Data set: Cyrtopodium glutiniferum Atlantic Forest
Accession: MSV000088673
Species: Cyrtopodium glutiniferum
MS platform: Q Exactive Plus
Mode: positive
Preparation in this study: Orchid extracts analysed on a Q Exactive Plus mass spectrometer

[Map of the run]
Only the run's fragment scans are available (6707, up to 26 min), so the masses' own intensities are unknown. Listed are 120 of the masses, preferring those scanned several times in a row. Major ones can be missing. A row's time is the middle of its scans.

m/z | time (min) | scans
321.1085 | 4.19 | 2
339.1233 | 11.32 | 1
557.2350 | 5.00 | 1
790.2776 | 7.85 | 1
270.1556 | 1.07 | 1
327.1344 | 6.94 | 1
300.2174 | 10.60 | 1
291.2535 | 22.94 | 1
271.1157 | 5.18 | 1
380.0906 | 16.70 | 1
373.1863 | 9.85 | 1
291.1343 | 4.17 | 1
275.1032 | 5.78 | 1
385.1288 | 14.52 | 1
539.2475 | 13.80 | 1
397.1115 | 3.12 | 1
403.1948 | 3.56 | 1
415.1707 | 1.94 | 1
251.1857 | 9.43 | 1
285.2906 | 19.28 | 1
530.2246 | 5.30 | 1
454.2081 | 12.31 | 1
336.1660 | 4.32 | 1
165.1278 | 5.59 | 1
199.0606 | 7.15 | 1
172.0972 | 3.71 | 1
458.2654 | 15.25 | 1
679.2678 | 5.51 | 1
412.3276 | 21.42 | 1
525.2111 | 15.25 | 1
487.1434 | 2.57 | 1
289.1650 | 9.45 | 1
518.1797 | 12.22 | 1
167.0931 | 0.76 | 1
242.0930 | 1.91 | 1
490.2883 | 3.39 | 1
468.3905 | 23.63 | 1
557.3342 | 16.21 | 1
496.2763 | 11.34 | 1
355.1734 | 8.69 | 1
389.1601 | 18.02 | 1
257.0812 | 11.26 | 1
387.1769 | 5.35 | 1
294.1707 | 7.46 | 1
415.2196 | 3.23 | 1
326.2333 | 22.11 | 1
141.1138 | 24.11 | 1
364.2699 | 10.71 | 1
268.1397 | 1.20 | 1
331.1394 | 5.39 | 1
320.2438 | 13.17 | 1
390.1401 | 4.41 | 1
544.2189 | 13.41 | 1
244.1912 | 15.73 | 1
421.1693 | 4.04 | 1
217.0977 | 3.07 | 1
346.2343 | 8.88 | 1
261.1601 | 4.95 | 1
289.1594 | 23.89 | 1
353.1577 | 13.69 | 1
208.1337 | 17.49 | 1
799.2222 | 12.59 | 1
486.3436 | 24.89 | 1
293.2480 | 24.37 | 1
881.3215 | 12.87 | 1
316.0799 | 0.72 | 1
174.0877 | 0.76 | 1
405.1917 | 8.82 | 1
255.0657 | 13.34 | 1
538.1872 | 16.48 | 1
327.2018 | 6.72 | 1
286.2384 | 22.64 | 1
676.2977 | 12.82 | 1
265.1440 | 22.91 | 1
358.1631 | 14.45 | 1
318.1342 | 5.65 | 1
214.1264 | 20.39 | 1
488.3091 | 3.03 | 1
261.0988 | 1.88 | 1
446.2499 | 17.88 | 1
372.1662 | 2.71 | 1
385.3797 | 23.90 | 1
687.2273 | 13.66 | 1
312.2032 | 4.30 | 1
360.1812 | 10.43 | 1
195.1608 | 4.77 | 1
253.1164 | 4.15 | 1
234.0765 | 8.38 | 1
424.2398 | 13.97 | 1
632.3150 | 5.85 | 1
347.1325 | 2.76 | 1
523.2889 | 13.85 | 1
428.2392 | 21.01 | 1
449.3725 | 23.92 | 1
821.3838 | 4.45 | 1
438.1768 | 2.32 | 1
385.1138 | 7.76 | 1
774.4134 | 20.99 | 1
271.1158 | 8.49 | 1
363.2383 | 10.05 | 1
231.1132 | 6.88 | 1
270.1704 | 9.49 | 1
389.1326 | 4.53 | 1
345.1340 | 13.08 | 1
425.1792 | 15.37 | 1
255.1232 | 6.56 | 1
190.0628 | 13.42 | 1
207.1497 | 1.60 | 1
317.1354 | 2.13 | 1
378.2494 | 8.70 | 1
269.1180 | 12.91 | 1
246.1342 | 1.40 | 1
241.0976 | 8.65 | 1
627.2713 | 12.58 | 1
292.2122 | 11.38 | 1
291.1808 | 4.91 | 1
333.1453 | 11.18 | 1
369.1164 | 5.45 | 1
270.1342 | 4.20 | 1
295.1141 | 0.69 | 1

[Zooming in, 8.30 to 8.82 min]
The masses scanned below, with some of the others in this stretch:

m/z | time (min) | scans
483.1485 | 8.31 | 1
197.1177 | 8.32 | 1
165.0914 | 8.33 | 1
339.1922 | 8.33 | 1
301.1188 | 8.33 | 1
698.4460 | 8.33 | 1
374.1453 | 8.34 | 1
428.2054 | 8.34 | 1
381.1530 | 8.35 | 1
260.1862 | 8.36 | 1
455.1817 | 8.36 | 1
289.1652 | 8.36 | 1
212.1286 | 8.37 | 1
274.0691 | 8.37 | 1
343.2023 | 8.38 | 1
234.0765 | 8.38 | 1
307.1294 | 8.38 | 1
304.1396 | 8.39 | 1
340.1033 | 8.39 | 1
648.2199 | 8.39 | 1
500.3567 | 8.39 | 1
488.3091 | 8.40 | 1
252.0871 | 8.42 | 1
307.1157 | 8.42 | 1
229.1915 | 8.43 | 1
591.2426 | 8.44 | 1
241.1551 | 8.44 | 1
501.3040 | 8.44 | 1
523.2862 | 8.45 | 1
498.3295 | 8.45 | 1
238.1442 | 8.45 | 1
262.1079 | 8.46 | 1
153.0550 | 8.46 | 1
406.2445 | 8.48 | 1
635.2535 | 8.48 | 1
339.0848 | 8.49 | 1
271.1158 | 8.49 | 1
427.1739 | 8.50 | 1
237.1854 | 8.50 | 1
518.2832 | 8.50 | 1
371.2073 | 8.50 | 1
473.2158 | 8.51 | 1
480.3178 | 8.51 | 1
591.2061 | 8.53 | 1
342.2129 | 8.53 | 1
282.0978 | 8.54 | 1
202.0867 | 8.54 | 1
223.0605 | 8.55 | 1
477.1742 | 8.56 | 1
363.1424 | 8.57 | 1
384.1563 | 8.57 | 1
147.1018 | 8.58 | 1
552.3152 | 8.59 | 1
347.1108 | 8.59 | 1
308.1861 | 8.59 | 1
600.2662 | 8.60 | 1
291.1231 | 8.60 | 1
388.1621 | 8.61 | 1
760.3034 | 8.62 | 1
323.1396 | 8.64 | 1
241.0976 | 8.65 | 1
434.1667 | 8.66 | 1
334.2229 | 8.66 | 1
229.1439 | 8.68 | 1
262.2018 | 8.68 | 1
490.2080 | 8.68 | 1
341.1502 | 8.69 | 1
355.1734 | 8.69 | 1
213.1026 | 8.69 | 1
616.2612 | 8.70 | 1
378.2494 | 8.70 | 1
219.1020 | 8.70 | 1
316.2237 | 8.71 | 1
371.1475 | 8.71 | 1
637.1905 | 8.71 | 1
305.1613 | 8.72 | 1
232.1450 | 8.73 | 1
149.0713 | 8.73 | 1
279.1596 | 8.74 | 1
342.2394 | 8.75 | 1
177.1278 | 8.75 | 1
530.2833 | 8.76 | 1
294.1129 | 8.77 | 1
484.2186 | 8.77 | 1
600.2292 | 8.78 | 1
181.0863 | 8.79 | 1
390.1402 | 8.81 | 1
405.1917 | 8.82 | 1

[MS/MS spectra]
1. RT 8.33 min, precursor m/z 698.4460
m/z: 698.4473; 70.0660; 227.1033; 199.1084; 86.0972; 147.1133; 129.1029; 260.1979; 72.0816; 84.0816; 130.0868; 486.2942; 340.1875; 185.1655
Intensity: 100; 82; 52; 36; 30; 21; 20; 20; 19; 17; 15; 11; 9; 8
Likely formula C33H59N7O9 ([M+H]+, ion C33H60N7O9+).
Peak assignments:
  m/z 698.4473 C33H60N7O9+ (precursor)
  m/z 486.2942 C22H40N5O7+
  m/z 340.1875 C14H24N6O4+•
  m/z 260.1979 C12H26N3O3+
  m/z 227.1033 C10H15N2O4+
  m/z 199.1084 C9H15N2O3+
  m/z 185.1655 C10H21N2O+
  m/z 147.1133 C6H15N2O2+
  m/z 130.0868 C6H12NO2+
  m/z 129.1029 C6H13N2O+
  m/z 86.0972 C5H12N+
  m/z 84.0816 C5H10N+
  m/z 72.0816 C4H10N+
  m/z 70.0660 C4H8N+

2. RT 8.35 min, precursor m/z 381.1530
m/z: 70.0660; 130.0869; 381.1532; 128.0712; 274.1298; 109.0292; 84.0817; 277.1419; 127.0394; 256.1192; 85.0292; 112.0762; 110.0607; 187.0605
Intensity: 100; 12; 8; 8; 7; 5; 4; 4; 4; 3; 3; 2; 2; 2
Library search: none. No confident formula. Small ions: 130.0869 C6H12NO2+, 128.0712 C6H10NO2+, 109.0292 C6H5O2+.

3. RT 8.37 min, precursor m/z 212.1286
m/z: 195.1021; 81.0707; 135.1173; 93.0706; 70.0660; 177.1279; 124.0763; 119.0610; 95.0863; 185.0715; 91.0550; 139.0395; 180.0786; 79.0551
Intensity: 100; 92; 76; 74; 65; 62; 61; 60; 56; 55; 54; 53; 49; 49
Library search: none. Candidate ion formulas, none certain: C11H18NO3+ 0.91. Top candidate: [M+H]+ of C11H17NO3. Under C11H18NO3+: fragments: 195.1021 C11H15O3+, 139.0395 C7H7O3+, 135.1173 C10H15+, 124.0763 C7H10NO+, 95.0863 C7H11+, 93.0706 C7H9+, 91.0550 C7H7+, 81.0707 C6H9+, 79.0551 C6H7+, 70.0660 C4H8N+. Neutral losses: NH3 to 195.1021.

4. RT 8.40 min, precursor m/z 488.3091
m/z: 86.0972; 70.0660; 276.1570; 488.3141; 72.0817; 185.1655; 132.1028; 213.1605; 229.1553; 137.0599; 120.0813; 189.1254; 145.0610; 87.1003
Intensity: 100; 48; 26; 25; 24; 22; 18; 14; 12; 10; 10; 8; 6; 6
Likely formula C22H41N5O7 ([M+H]+, ion C22H42N5O7+).
Peak assignments:
  m/z 488.3141 C22H42N5O7+ (precursor)
  m/z 276.1570 C11H22N3O5+
  m/z 229.1553 C11H21N2O3+
  m/z 213.1605 C11H21N2O2+
  m/z 189.1254 C8H17N2O3+
  m/z 185.1655 C10H21N2O+
  m/z 145.0610 C5H9N2O3+
  m/z 137.0599 C8H9O2+
  m/z 132.1028 C6H14NO2+
  m/z 120.0813 C8H10N+
  m/z 86.0972 C5H12N+
  m/z 72.0817 C4H10N+
  m/z 70.0660 C4H8N+

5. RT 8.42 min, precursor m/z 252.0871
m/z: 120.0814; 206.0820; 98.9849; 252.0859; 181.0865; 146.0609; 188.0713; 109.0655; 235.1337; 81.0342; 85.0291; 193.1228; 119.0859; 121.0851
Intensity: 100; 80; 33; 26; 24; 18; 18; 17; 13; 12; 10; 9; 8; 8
Likely formula C12H13NO5 ([M+H]+, ion C12H14NO5+).
Peak assignments:
  m/z 252.0859 C12H14NO5+ (precursor)
  m/z 206.0820 C11H12NO3+ loss of CH2O2
  m/z 188.0713 C11H10NO2+ loss of CH2O2 + H2O
  m/z 181.0865 C10H13O3+ loss of C2HNO2
  m/z 146.0609 C9H8NO+
  m/z 120.0814 C8H10N+
  m/z 119.0859 C9H11+
  m/z 109.0655 C7H9O+
  m/z 85.0291 C4H5O2+
  m/z 81.0342 C5H5O+
Candidates for C12H13NO5 [M+H]+, with the chance of each:
  29% n-carboxyacetyl-d-phenylalanine, O=C(O)CC(=O)NC(Cc1ccccc1)C(=O)O
  71% none of these

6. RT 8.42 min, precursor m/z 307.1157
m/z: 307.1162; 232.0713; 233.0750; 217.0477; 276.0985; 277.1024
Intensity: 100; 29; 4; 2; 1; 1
Likely formula C14H20O6 ([M+Na]+, ion C14H20NaO6+). Class: Cinnamyl alcohols.
Peak assignments:
  m/z 307.1162 C14H20NaO6+ (precursor)
  m/z 232.0713 C11H13NaO4+•
  m/z 217.0477 C10H10NaO4+ loss of C4H10O2
Candidates for C14H20O6 [M+Na]+, with the chance of each:
  48% COc1cc(C=CCO)cc(OC)c1OC(CO)CO
  52% none of these

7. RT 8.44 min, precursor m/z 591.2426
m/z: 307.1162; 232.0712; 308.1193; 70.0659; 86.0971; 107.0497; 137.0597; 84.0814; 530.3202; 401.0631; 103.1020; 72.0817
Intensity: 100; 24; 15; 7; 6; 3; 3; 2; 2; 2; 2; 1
Appears at about the same time as scan 6, and the two masses fit one molecule, C14H20O6, as [M+Na]+ there and [2M+Na]+ here. So this ion is probably C28H40NaO12+.
Peak assignments:
  m/z 307.1162 C14H20NaO6+
  m/z 232.0712 C11H13NaO4+•

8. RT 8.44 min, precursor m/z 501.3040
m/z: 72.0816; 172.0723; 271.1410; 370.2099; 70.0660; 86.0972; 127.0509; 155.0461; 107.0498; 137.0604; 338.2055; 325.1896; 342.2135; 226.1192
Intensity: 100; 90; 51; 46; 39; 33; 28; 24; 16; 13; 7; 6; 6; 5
Likely formula C22H40N6O7 ([M+H]+, ion C22H41N6O7+).
Peak assignments:
  m/z 370.2099 C16H28N5O5+
  m/z 338.2055 C12H28N5O6+
  m/z 325.1896 C15H25N4O4+
  m/z 271.1410 C11H19N4O4+
  m/z 226.1192 C10H16N3O3+
  m/z 172.0723 C6H10N3O3+
  m/z 155.0461 C6H7N2O3+
  m/z 137.0604 C8H9O2+
  m/z 127.0509 C5H7N2O2+
  m/z 107.0498 C7H7O+
  m/z 86.0972 C5H12N+
  m/z 72.0816 C4H10N+
  m/z 70.0660 C4H8N+
Candidates for C22H40N6O7 [M+H]+, with the chance of each:
  8% CC(C)CC(NC(=O)C(NC(=O)C(NC(=O)C(CC(N)=O)NC(=O)CN)C(C)C)C(C)C)C(=O)O (in silico)
  4% CCC(C)C(NC(=O)C(NC(=O)C(NC(=O)C(CC(N)=O)NC(=O)CN)C(C)C)C(C)C)C(=O)O (in silico)
  88% none of these

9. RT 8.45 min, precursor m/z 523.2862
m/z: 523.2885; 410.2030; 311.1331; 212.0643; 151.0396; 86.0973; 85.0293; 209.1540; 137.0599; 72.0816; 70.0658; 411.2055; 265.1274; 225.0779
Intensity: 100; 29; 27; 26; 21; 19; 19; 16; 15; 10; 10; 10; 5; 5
Comes out with scan 8, and the two masses fit one molecule, C22H40N6O7, as [M+H]+ there and [M+Na]+ here. The ion is then C22H40N6NaO7+.
Peak assignments:
  m/z 523.2885 C22H40N6NaO7+ (precursor)
  m/z 410.2030 C16H29N5NaO6+
  m/z 311.1331 C8H19N6O7+
  m/z 265.1274 C7H17N6O5+
  m/z 209.1540 C13H21O2+
  m/z 151.0396 C8H7O3+
  m/z 137.0599 C8H9O2+
  m/z 86.0973 C5H12N+
  m/z 85.0293 C4H5O2+
  m/z 72.0816 C4H10N+
  m/z 70.0658 C4H8N+

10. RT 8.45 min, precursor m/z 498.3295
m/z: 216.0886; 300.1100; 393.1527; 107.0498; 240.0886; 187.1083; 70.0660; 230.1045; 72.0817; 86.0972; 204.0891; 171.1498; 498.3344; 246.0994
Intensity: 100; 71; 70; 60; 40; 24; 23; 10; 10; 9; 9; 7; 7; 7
Likely formula C12H20N2O3 ([2M+NH4]+, ion C24H44N5O6+). This ion alone may not settle the call.
Peak assignments:
  m/z 498.3344 C24H44N5O6+ (precursor)
  m/z 204.0891 C9H10N5O+
  m/z 187.1083 C8H15N2O3+
  m/z 171.1498 C9H19N2O+
  m/z 107.0498 C7H7O+
  m/z 86.0972 C5H12N+
  m/z 72.0817 C4H10N+
  m/z 70.0660 C4H8N+

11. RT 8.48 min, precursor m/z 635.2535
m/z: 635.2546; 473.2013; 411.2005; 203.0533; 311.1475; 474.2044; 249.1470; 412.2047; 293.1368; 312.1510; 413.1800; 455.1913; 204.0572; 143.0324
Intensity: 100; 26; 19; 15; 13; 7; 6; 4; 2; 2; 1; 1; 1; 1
Likely formula C26H44O16 ([M+Na]+, ion C26H44NaO16+).
Peak assignments:
  m/z 635.2546 C26H44NaO16+ (precursor)
  m/z 473.2013 C20H34NaO11+
  m/z 455.1913 C20H32NaO10+
  m/z 413.1800 C18H30NaO9+
  m/z 411.2005 C19H32NaO8+
  m/z 311.1475 C14H24NaO6+
  m/z 293.1368 C14H22NaO5+
  m/z 249.1470 C13H22NaO3+
  m/z 203.0533 C6H12NaO6+
  m/z 143.0324 C4H8NaO4+
Candidates for C26H44O16 [M+Na]+, with the chance of each:
  19% CC(CC=CCC(C)C(CC(=O)O)OC1OC(CO)C(O)C(O)C1O)C(CC(=O)O)OC1OC(CO)C(O)C(O)C1O
  81% none of these

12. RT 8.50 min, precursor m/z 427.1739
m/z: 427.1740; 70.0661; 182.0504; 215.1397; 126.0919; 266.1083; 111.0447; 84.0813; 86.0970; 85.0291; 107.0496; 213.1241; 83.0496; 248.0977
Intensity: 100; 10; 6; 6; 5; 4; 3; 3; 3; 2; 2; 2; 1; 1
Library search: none. No confident formula. Small ions: 126.0919 C7H12NO+, 111.0447 C6H7O2+, 107.0496 C7H7O+, 86.0970 C5H12N+, 85.0291 C4H5O2+, 84.0813 C5H10N+, 83.0496 C5H7O+. Possible markers: 86.0970 (leucine or isoleucine immonium), 84.0813 (lysine or pipecolate immonium).

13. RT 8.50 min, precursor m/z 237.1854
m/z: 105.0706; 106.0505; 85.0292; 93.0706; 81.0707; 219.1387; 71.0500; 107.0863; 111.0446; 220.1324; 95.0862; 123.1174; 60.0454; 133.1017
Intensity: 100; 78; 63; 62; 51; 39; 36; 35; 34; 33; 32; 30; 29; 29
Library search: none. No confident formula. Small ions: 133.1017 C10H13+, 123.1174 C9H15+, 111.0446 C6H7O2+, 107.0863 C8H11+, 105.0706 C8H9+, 95.0862 C7H11+, 93.0706 C7H9+, 85.0292 C4H5O2+, 81.0707 C6H9+, 71.0500 C4H7O+.

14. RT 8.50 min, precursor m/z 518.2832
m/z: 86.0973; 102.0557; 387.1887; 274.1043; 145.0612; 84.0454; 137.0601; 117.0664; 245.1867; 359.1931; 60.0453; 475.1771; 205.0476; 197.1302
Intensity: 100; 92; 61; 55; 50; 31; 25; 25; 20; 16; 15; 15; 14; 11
Likely formula C22H39N5O9 ([M+H]+, ion C22H40N5O9+).
Peak assignments:
  m/z 387.1887 C16H27N4O7+
  m/z 274.1043 C10H16N3O6+
  m/z 245.1867 C12H25N2O3+
  m/z 205.0476 C6H9N2O6+
  m/z 197.1302 C10H17N2O2+
  m/z 145.0612 C5H9N2O3+
  m/z 137.0601 C8H9O2+
  m/z 117.0664 C4H9N2O2+
  m/z 102.0557 C4H8NO2+
  m/z 86.0973 C5H12N+
  m/z 84.0454 C4H6NO+
  m/z 60.0453 C2H6NO+

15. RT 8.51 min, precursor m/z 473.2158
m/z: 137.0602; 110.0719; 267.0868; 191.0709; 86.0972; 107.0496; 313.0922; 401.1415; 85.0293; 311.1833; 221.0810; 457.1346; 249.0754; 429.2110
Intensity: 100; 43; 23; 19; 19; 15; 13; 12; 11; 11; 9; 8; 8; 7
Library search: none. No confident formula. Small ions: 110.0719 C5H8N3+, 107.0496 C7H7O+, 86.0972 C5H12N+, 85.0293 C4H5O2+. Possible markers: 110.0719 (histidine immonium), 86.0972 (leucine or isoleucine immonium).

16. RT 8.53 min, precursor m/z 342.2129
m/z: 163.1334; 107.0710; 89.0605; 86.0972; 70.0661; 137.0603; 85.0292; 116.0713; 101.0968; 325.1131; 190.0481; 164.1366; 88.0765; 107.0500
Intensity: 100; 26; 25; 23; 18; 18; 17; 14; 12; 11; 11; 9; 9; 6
The ion is C14H32NO8+. Class: Organooxygen compounds.
Peak assignments:
  m/z 163.1334 C8H19O3+
  m/z 137.0603 C8H9O2+
  m/z 107.0710 C4H11O3+
  m/z 107.0500 C7H7O+
  m/z 101.0968 C6H13O+
  m/z 89.0605 C4H9O2+
  m/z 85.0292 C4H5O2+

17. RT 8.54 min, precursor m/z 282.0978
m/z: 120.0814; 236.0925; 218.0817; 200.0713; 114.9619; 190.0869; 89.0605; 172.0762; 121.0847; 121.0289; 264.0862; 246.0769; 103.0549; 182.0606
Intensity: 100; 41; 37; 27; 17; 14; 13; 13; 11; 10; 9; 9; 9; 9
Likely formula C13H15NO6 ([M+H]+, ion C13H16NO6+).
Peak assignments:
  m/z 246.0769 C13H12NO4+ loss of 2 H2O
  m/z 236.0925 C12H14NO4+ loss of CH2O2
  m/z 218.0817 C12H12NO3+ loss of CH2O2 + H2O
  m/z 200.0713 C12H10NO2+
  m/z 190.0869 C11H12NO2+ loss of C2H4O4
  m/z 182.0606 C12H8NO+
  m/z 172.0762 C11H10NO+
  m/z 121.0289 C7H5O2+
  m/z 120.0814 C8H10N+
  m/z 103.0549 C8H7+
  m/z 89.0605 C4H9O2+
Candidates for C13H15NO6 [M+H]+, with the chance of each:
  15% O=C(O)CC(O)C(=O)NC(Cc1ccccc1)C(=O)O (in silico)
  7% O=C(CC(O)C(=O)O)NC(Cc1ccccc1)C(=O)O (in silico)
  78% none of these

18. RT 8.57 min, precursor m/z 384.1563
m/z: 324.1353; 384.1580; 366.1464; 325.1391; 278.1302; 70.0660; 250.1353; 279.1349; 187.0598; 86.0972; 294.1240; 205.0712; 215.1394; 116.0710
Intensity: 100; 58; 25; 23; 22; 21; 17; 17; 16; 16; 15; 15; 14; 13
Ion formula probably C20H22N3O5+.
Peak assignments:
  m/z 384.1580 C20H22N3O5+ (precursor)
  m/z 366.1464 C20H20N3O4+ loss of H2O
  m/z 324.1353 C18H18N3O3+ loss of C2H4O2
  m/z 279.1349 C14H19N2O4+
  m/z 278.1302 C17H16N3O+
  m/z 250.1353 C16H16N3+
  m/z 187.0598 C6H9N3O4+•
  m/z 116.0710 C5H10NO2+
  m/z 86.0972 C5H12N+
  m/z 70.0660 C4H8N+

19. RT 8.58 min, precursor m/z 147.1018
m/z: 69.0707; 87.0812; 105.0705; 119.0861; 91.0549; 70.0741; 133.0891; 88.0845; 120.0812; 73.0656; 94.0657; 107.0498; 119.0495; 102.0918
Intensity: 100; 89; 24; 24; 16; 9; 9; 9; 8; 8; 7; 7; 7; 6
Likely formula C7H14O3 ([M+H]+, ion C7H15O3+).
Peak assignments:
  m/z 87.0812 C5H11O+ loss of C2H4O2
  m/z 73.0656 C4H9O+ loss of C3H6O2
  m/z 69.0707 C5H9+ loss of C2H6O3

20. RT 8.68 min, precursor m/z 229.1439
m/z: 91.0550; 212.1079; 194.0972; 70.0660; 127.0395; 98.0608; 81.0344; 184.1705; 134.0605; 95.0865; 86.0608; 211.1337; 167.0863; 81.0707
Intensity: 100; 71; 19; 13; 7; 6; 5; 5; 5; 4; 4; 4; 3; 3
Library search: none. No confident formula. Small ions: 127.0395 C6H7O3+, 81.0344 C5H5O+.

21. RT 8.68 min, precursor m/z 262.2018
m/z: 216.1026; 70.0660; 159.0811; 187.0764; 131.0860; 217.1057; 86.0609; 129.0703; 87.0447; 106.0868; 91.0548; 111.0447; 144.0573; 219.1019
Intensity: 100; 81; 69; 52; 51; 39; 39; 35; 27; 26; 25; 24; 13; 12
Ion formula probably C13H28NO4+. The call may need more than this one scan.
Peak assignments:
  m/z 131.0860 C10H11+
  m/z 129.0703 C10H9+
  m/z 111.0447 C6H7O2+
  m/z 106.0868 C4H12NO2+
  m/z 91.0548 C7H7+
  m/z 87.0447 C4H7O2+
  m/z 86.0609 C4H8NO+
  m/z 70.0660 C4H8N+

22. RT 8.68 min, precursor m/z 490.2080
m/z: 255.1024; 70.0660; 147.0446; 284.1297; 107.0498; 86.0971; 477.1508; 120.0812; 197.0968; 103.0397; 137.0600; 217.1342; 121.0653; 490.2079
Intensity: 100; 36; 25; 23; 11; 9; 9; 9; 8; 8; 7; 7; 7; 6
Ion formula probably C25H32NO9+. A better scan would help confirm this.
Peak assignments:
  m/z 490.2079 C25H32NO9+ (precursor)
  m/z 284.1297 C17H18NO3+
  m/z 255.1024 C16H15O3+
  m/z 197.0968 C14H13O+
  m/z 147.0446 C9H7O2+
  m/z 137.0600 C8H9O2+
  m/z 121.0653 C8H9O+
  m/z 120.0812 C8H10N+
  m/z 107.0498 C7H7O+
  m/z 103.0397 C4H7O3+
  m/z 86.0971 C5H12N+
  m/z 70.0660 C4H8N+

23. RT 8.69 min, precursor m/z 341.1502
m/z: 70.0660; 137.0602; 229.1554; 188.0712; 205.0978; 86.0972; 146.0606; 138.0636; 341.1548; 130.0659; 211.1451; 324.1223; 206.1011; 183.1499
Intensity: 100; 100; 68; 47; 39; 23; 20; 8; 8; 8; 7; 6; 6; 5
[M+H]+ of C19H20N2O4; probably COc1cc(CNC(Cc2c[nH]c3ccccc23)C(=O)O)ccc1O or a near isomer.
Peak assignments:
  m/z 341.1548 C19H21N2O4+ (precursor)
  m/z 205.0978 C11H13N2O2+
  m/z 188.0712 C11H10NO2+
  m/z 146.0606 C9H8NO+
  m/z 137.0602 C8H9O2+
  m/z 130.0659 C9H8N+
  m/z 86.0972 C5H12N+
  m/z 70.0660 C4H8N+
Candidates for C19H20N2O4 [M+H]+, with the chance of each:
  42% COc1cc(CNC(Cc2c[nH]c3ccccc23)C(=O)O)ccc1O
  3% COc1ccc(CNC(Cc2c[nH]c3ccccc23)C(=O)O)cc1O (in silico)
  55% none of these

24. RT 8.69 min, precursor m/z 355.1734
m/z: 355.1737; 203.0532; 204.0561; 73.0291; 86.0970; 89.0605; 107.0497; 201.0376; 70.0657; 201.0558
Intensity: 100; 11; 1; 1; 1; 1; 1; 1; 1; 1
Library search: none. No confident formula. Small ions: 107.0497 C7H7O+, 89.0605 C4H9O2+, 86.0970 C5H12N+, 73.0291 C3H5O2+.

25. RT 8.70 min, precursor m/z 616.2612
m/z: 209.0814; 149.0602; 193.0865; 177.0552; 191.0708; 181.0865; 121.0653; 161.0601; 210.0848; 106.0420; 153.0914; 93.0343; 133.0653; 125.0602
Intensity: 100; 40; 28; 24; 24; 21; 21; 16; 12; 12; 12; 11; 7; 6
Tentatively COc1cc(C=CCO)cc(OC)c1OC(CO)C(O)c1cc(OC)c(OC2OC(CO)C(O)C(O)C2O)c(OC)c1 or a related isomer (C28H38O14, [M+NH4]+).
Peak assignments:
  m/z 209.0814 C11H13O4+
  m/z 193.0865 C11H13O3+
  m/z 191.0708 C11H11O3+
  m/z 181.0865 C10H13O3+
  m/z 177.0552 C10H9O3+
  m/z 161.0601 C10H9O2+
  m/z 153.0914 C9H13O2+
  m/z 149.0602 C9H9O2+
  m/z 133.0653 C9H9O+
  m/z 125.0602 C7H9O2+
  m/z 121.0653 C8H9O+
  m/z 106.0420 C7H6O+•
  m/z 93.0343 C6H5O+

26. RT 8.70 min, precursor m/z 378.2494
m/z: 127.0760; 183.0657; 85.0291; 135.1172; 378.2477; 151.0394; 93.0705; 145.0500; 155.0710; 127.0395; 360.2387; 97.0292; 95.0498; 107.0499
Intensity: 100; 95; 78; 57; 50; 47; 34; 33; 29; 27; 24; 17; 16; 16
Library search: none. No confident formula. Small ions: 155.0710 C8H11O3+, 151.0394 C8H7O3+, 135.1172 C10H15+, 127.0760 C7H11O2+, 127.0395 C6H7O3+, 107.0499 C7H7O+, 97.0292 C5H5O2+, 95.0498 C6H7O+, 93.0705 C7H9+, 85.0291 C4H5O2+.

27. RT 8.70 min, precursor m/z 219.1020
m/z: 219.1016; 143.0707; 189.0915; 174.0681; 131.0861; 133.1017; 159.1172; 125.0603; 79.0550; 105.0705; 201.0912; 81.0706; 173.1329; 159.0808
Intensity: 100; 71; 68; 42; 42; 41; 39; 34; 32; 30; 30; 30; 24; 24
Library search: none. No confident formula. Neutral losses: H2O to 201.0912, CH2O to 189.0915, C2H4O2 to 159.0808, C3H2O3 to 133.1017. Small ions: 133.1017 C10H13+, 131.0861 C10H11+, 125.0603 C7H9O2+, 105.0705 C8H9+, 81.0706 C6H9+, 79.0550 C6H7+.

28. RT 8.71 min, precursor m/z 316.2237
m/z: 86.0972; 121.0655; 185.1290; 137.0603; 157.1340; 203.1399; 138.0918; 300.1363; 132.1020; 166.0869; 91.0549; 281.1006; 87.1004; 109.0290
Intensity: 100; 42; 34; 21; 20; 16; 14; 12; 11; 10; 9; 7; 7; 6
Likely formula C15H29N3O4 ([M+H]+, ion C15H30N3O4+). A better scan would help confirm this.
Peak assignments:
  m/z 203.1399 C9H19N2O3+
  m/z 185.1290 C9H17N2O2+
  m/z 166.0869 C9H12NO2+
  m/z 157.1340 C8H17N2O+
  m/z 138.0918 C8H12NO+
  m/z 137.0603 C8H9O2+
  m/z 132.1020 C6H14NO2+
  m/z 121.0655 C8H9O+
  m/z 109.0290 C6H5O2+
  m/z 91.0549 C7H7+
  m/z 86.0972 C5H12N+
Candidates for C15H29N3O4 [M+H]+, with the chance of each:
  12% Leu-Ala-Leu, CC(C)CC(N)C(=O)NC(C)C(=O)NC(CC(C)C)C(=O)O
  88% none of these

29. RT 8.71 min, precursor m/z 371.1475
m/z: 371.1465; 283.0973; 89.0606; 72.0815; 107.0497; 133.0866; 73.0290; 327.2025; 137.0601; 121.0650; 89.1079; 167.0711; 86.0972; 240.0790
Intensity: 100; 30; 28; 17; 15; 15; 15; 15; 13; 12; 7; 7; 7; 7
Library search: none. No confident formula. Small ions: 133.0866 C6H13O3+, 107.0497 C7H7O+, 89.1079 C4H13N2+, 89.0606 C4H9O2+, 86.0972 C5H12N+, 73.0290 C3H5O2+, 72.0815 C4H10N+. Possible markers: 133.0866 (polyethylene glycol unit), 89.0606 (polyethylene glycol unit), 86.0972 (leucine or isoleucine immonium).

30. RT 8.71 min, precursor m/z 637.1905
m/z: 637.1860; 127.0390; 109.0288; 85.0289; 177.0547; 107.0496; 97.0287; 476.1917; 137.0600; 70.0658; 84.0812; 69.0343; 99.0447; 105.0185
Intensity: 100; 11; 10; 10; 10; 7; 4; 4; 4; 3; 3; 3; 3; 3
Appears at about the same time as scan 25, and the two masses fit one molecule, C28H38O14, as [M+NH4]+ there and [M+K]+ here. Going by this scan only: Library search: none. No confident formula. Small ions: 109.0288 C6H5O2+, 107.0496 C7H7O+, 105.0185 C3H5O4+, 99.0447 C5H7O2+, 97.0287 C5H5O2+, 85.0289 C4H5O2+, 84.0812 C5H10N+, 70.0658 C4H8N+, 69.0343 C4H5O+. Possible markers: 84.0812 (lysine or pipecolate immonium), 70.0658 (proline immonium).

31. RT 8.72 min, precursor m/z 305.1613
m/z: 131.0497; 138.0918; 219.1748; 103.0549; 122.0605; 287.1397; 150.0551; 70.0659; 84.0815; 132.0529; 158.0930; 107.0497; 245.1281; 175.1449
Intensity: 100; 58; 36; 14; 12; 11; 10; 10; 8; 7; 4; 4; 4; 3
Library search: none. Candidate ion formulas, none certain: C15H21N4O3+ 0.67. Top candidate: [M+H]+ of C15H20N4O3. Under C15H21N4O3+: assigned ions: 158.0930 C6H12N3O2+, 150.0551 C8H8NO2+, 138.0918 C8H12NO+, 131.0497 C9H7O+, 122.0605 C7H8NO+, 103.0549 C8H7+, 84.0815 C5H10N+, 70.0659 C4H8N+.

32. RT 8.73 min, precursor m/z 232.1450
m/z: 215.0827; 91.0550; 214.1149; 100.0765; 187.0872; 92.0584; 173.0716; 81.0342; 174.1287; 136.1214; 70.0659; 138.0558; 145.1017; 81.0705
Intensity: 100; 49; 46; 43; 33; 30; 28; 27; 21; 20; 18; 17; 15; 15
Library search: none. No confident formula. Neutral losses: C2H7N to 187.0872, C3H9N to 173.0716. Small ions: 174.1287 C12H16N+, 173.0716 C10H9N2O+, 145.1017 C11H13+, 100.0765 C5H10NO+, 91.0550 C7H7+, 81.0705 C6H9+, 81.0342 C5H5O+, 70.0659 C4H8N+. Possible markers: 91.0550 (benzyl or tropylium), 70.0659 (proline immonium).

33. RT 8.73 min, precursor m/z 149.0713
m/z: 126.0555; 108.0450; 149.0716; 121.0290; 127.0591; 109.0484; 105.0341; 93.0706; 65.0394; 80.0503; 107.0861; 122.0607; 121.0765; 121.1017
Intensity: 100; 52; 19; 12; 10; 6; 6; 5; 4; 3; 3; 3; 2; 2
Ion formula probably C8H9N2O+. Much of the strong signal is not assigned to this ion.

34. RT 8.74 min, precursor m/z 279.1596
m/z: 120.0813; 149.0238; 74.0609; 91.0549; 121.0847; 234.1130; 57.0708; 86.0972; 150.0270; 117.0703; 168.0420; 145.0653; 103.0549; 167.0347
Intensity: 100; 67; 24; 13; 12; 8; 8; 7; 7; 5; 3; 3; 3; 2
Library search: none. No confident formula. Small ions: 149.0238 C8H5O3+, 120.0813 C8H10N+, 91.0549 C7H7+, 86.0972 C5H12N+, 74.0609 C3H8NO+. Possible markers: 149.0238 (phthalate), 120.0813 (phenylalanine immonium).

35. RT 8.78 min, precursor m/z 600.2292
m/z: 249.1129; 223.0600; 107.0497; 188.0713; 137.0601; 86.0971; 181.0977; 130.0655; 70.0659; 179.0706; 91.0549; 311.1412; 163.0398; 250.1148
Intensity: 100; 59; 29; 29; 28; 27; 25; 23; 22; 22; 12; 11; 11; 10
Ion formula probably C27H38NO14+.
Peak assignments:
  m/z 249.1129 C14H17O4+
  m/z 188.0713 C11H10NO2+
  m/z 179.0706 C10H11O3+
  m/z 163.0398 C9H7O3+
  m/z 137.0601 C8H9O2+
  m/z 107.0497 C7H7O+
  m/z 91.0549 C7H7+

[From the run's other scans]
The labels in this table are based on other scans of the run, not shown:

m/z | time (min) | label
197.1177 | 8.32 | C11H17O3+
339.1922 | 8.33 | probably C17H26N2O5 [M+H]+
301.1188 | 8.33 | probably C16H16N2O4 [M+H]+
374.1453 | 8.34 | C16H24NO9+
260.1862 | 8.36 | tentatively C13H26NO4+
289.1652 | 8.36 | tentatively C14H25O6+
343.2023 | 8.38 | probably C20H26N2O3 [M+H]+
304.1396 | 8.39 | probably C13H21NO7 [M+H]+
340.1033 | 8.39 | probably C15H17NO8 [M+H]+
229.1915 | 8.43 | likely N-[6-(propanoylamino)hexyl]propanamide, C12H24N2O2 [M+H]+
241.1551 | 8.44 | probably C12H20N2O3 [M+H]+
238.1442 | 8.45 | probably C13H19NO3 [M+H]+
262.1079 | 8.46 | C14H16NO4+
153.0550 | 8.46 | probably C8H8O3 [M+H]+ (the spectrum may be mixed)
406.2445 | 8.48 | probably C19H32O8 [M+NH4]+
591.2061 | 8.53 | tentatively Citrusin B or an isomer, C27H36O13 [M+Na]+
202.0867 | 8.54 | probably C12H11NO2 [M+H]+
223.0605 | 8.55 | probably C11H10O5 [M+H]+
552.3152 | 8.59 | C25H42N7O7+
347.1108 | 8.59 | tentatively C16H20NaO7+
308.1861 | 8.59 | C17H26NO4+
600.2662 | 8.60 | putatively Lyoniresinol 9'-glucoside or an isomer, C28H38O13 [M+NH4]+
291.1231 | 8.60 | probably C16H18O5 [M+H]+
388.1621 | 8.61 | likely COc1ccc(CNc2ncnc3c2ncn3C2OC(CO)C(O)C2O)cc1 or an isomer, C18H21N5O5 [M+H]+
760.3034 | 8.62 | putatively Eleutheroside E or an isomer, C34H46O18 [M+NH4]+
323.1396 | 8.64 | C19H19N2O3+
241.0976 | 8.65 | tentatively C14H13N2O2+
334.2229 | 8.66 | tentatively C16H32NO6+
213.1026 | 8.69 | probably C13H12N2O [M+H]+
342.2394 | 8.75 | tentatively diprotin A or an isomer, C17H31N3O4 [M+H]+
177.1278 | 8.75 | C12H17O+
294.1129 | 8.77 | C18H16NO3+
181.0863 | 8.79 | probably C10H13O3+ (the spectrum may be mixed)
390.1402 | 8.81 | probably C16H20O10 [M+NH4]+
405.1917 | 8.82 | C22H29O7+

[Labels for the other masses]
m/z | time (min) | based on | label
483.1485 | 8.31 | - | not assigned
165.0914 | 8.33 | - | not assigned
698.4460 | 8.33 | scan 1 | probably C33H59N7O9 [M+H]+
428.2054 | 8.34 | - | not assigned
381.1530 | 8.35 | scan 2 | not assigned
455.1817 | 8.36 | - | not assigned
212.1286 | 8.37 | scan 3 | not assigned
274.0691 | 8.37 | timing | probably [M+Na]+ of the molecule that gives 252.0871 (C12H13NO5)
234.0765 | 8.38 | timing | probably [M+H-H2O]+ of the molecule that gives 252.0871 (C12H13NO5)
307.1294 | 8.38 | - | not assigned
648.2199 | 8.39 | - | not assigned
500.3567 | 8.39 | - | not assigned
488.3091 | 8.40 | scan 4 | probably C22H41N5O7 [M+H]+
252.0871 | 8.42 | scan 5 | probably C12H13NO5 [M+H]+
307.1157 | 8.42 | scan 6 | probably C14H20O6 [M+Na]+
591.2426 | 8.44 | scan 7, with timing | probably [2M+Na]+ of the molecule that gives 307.1157 (C14H20O6)
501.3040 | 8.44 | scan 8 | probably C22H40N6O7 [M+H]+
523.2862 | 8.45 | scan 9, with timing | probably [M+Na]+ of the molecule that gives 501.3040 (C22H40N6O7)
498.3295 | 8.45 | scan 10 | probably C12H20N2O3 [2M+NH4]+
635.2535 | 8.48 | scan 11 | probably C26H44O16 [M+Na]+
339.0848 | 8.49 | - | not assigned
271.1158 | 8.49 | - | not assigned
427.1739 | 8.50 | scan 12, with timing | probably [M+K]+ of the molecule that gives 406.2445 (C19H32O8)
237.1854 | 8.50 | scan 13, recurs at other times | not assigned (perhaps background, or a peak's tail)
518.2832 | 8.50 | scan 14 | probably C22H39N5O9 [M+H]+
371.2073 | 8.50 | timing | probably [M+H-H2O]+ of the molecule that gives 406.2445 (C19H32O8)
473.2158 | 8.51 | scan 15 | not assigned
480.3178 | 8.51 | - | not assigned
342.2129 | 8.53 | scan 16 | C14H32NO8+
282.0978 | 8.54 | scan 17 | probably C13H15NO6 [M+H]+
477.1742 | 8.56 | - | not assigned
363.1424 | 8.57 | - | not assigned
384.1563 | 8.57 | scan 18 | tentatively C20H22N3O5+
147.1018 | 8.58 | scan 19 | probably C7H14O3 [M+H]+
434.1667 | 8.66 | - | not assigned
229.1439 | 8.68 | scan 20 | not assigned
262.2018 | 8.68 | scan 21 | tentatively C13H28NO4+
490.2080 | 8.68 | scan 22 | tentatively C25H32NO9+
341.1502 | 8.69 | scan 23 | likely COc1cc(CNC(Cc2c[nH]c3ccccc23)C(=O)O)ccc1O or an isomer, C19H20N2O4 [M+H]+
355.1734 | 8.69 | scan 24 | not assigned
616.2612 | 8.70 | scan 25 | tentatively COc1cc(C=CCO)cc(OC)c1OC(CO)C(O)c1cc(OC)c(OC2OC(CO)C(O)C(O)C2O)c(OC)c1 or an isomer, C28H38O14 [M+NH4]+
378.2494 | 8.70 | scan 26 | not assigned
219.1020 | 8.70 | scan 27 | not assigned
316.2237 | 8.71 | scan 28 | probably C15H29N3O4 [M+H]+
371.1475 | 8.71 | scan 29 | not assigned
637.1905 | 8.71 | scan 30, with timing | probably [M+K]+ of the molecule that gives 616.2612 (C28H38O14)
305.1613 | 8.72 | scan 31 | not assigned
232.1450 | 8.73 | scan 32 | not assigned
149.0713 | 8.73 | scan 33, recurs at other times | tentatively C8H9N2O+ (the spectrum may be mixed) (perhaps background, or a peak's tail)
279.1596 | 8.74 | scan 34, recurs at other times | not assigned (perhaps background, or a peak's tail)
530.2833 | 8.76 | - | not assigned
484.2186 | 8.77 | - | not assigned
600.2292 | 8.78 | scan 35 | tentatively C27H38NO14+

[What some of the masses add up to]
- At 8.42 min, 3 masses probably come from one molecule, C12H13NO5: 252.0871 [M+H]+, 274.0691 [M+Na]+ and 234.0765 [M+H-H2O]+.
- At 8.42 min, 2 masses probably come from one molecule, C14H20O6: 307.1157 [M+Na]+ and 591.2426 [2M+Na]+.
- At 8.44 min, 2 masses probably come from one molecule, C22H40N6O7: 501.3040 [M+H]+ and 523.2862 [M+Na]+.
- At 8.48 min, 3 masses probably come from one molecule, C19H32O8: 406.2445 [M+NH4]+, 427.1739 [M+K]+ and 371.2073 [M+H-H2O]+.
- At 8.70 min, 2 masses probably come from one molecule, tentatively COc1cc(C=CCO)cc(OC)c1OC(CO)C(O)c1cc(OC)c(OC2OC(CO)C(O)C(O)C2O)c(OC)c1 or an isomer (C28H38O14): 616.2612 [M+NH4]+ and 637.1905 [M+K]+.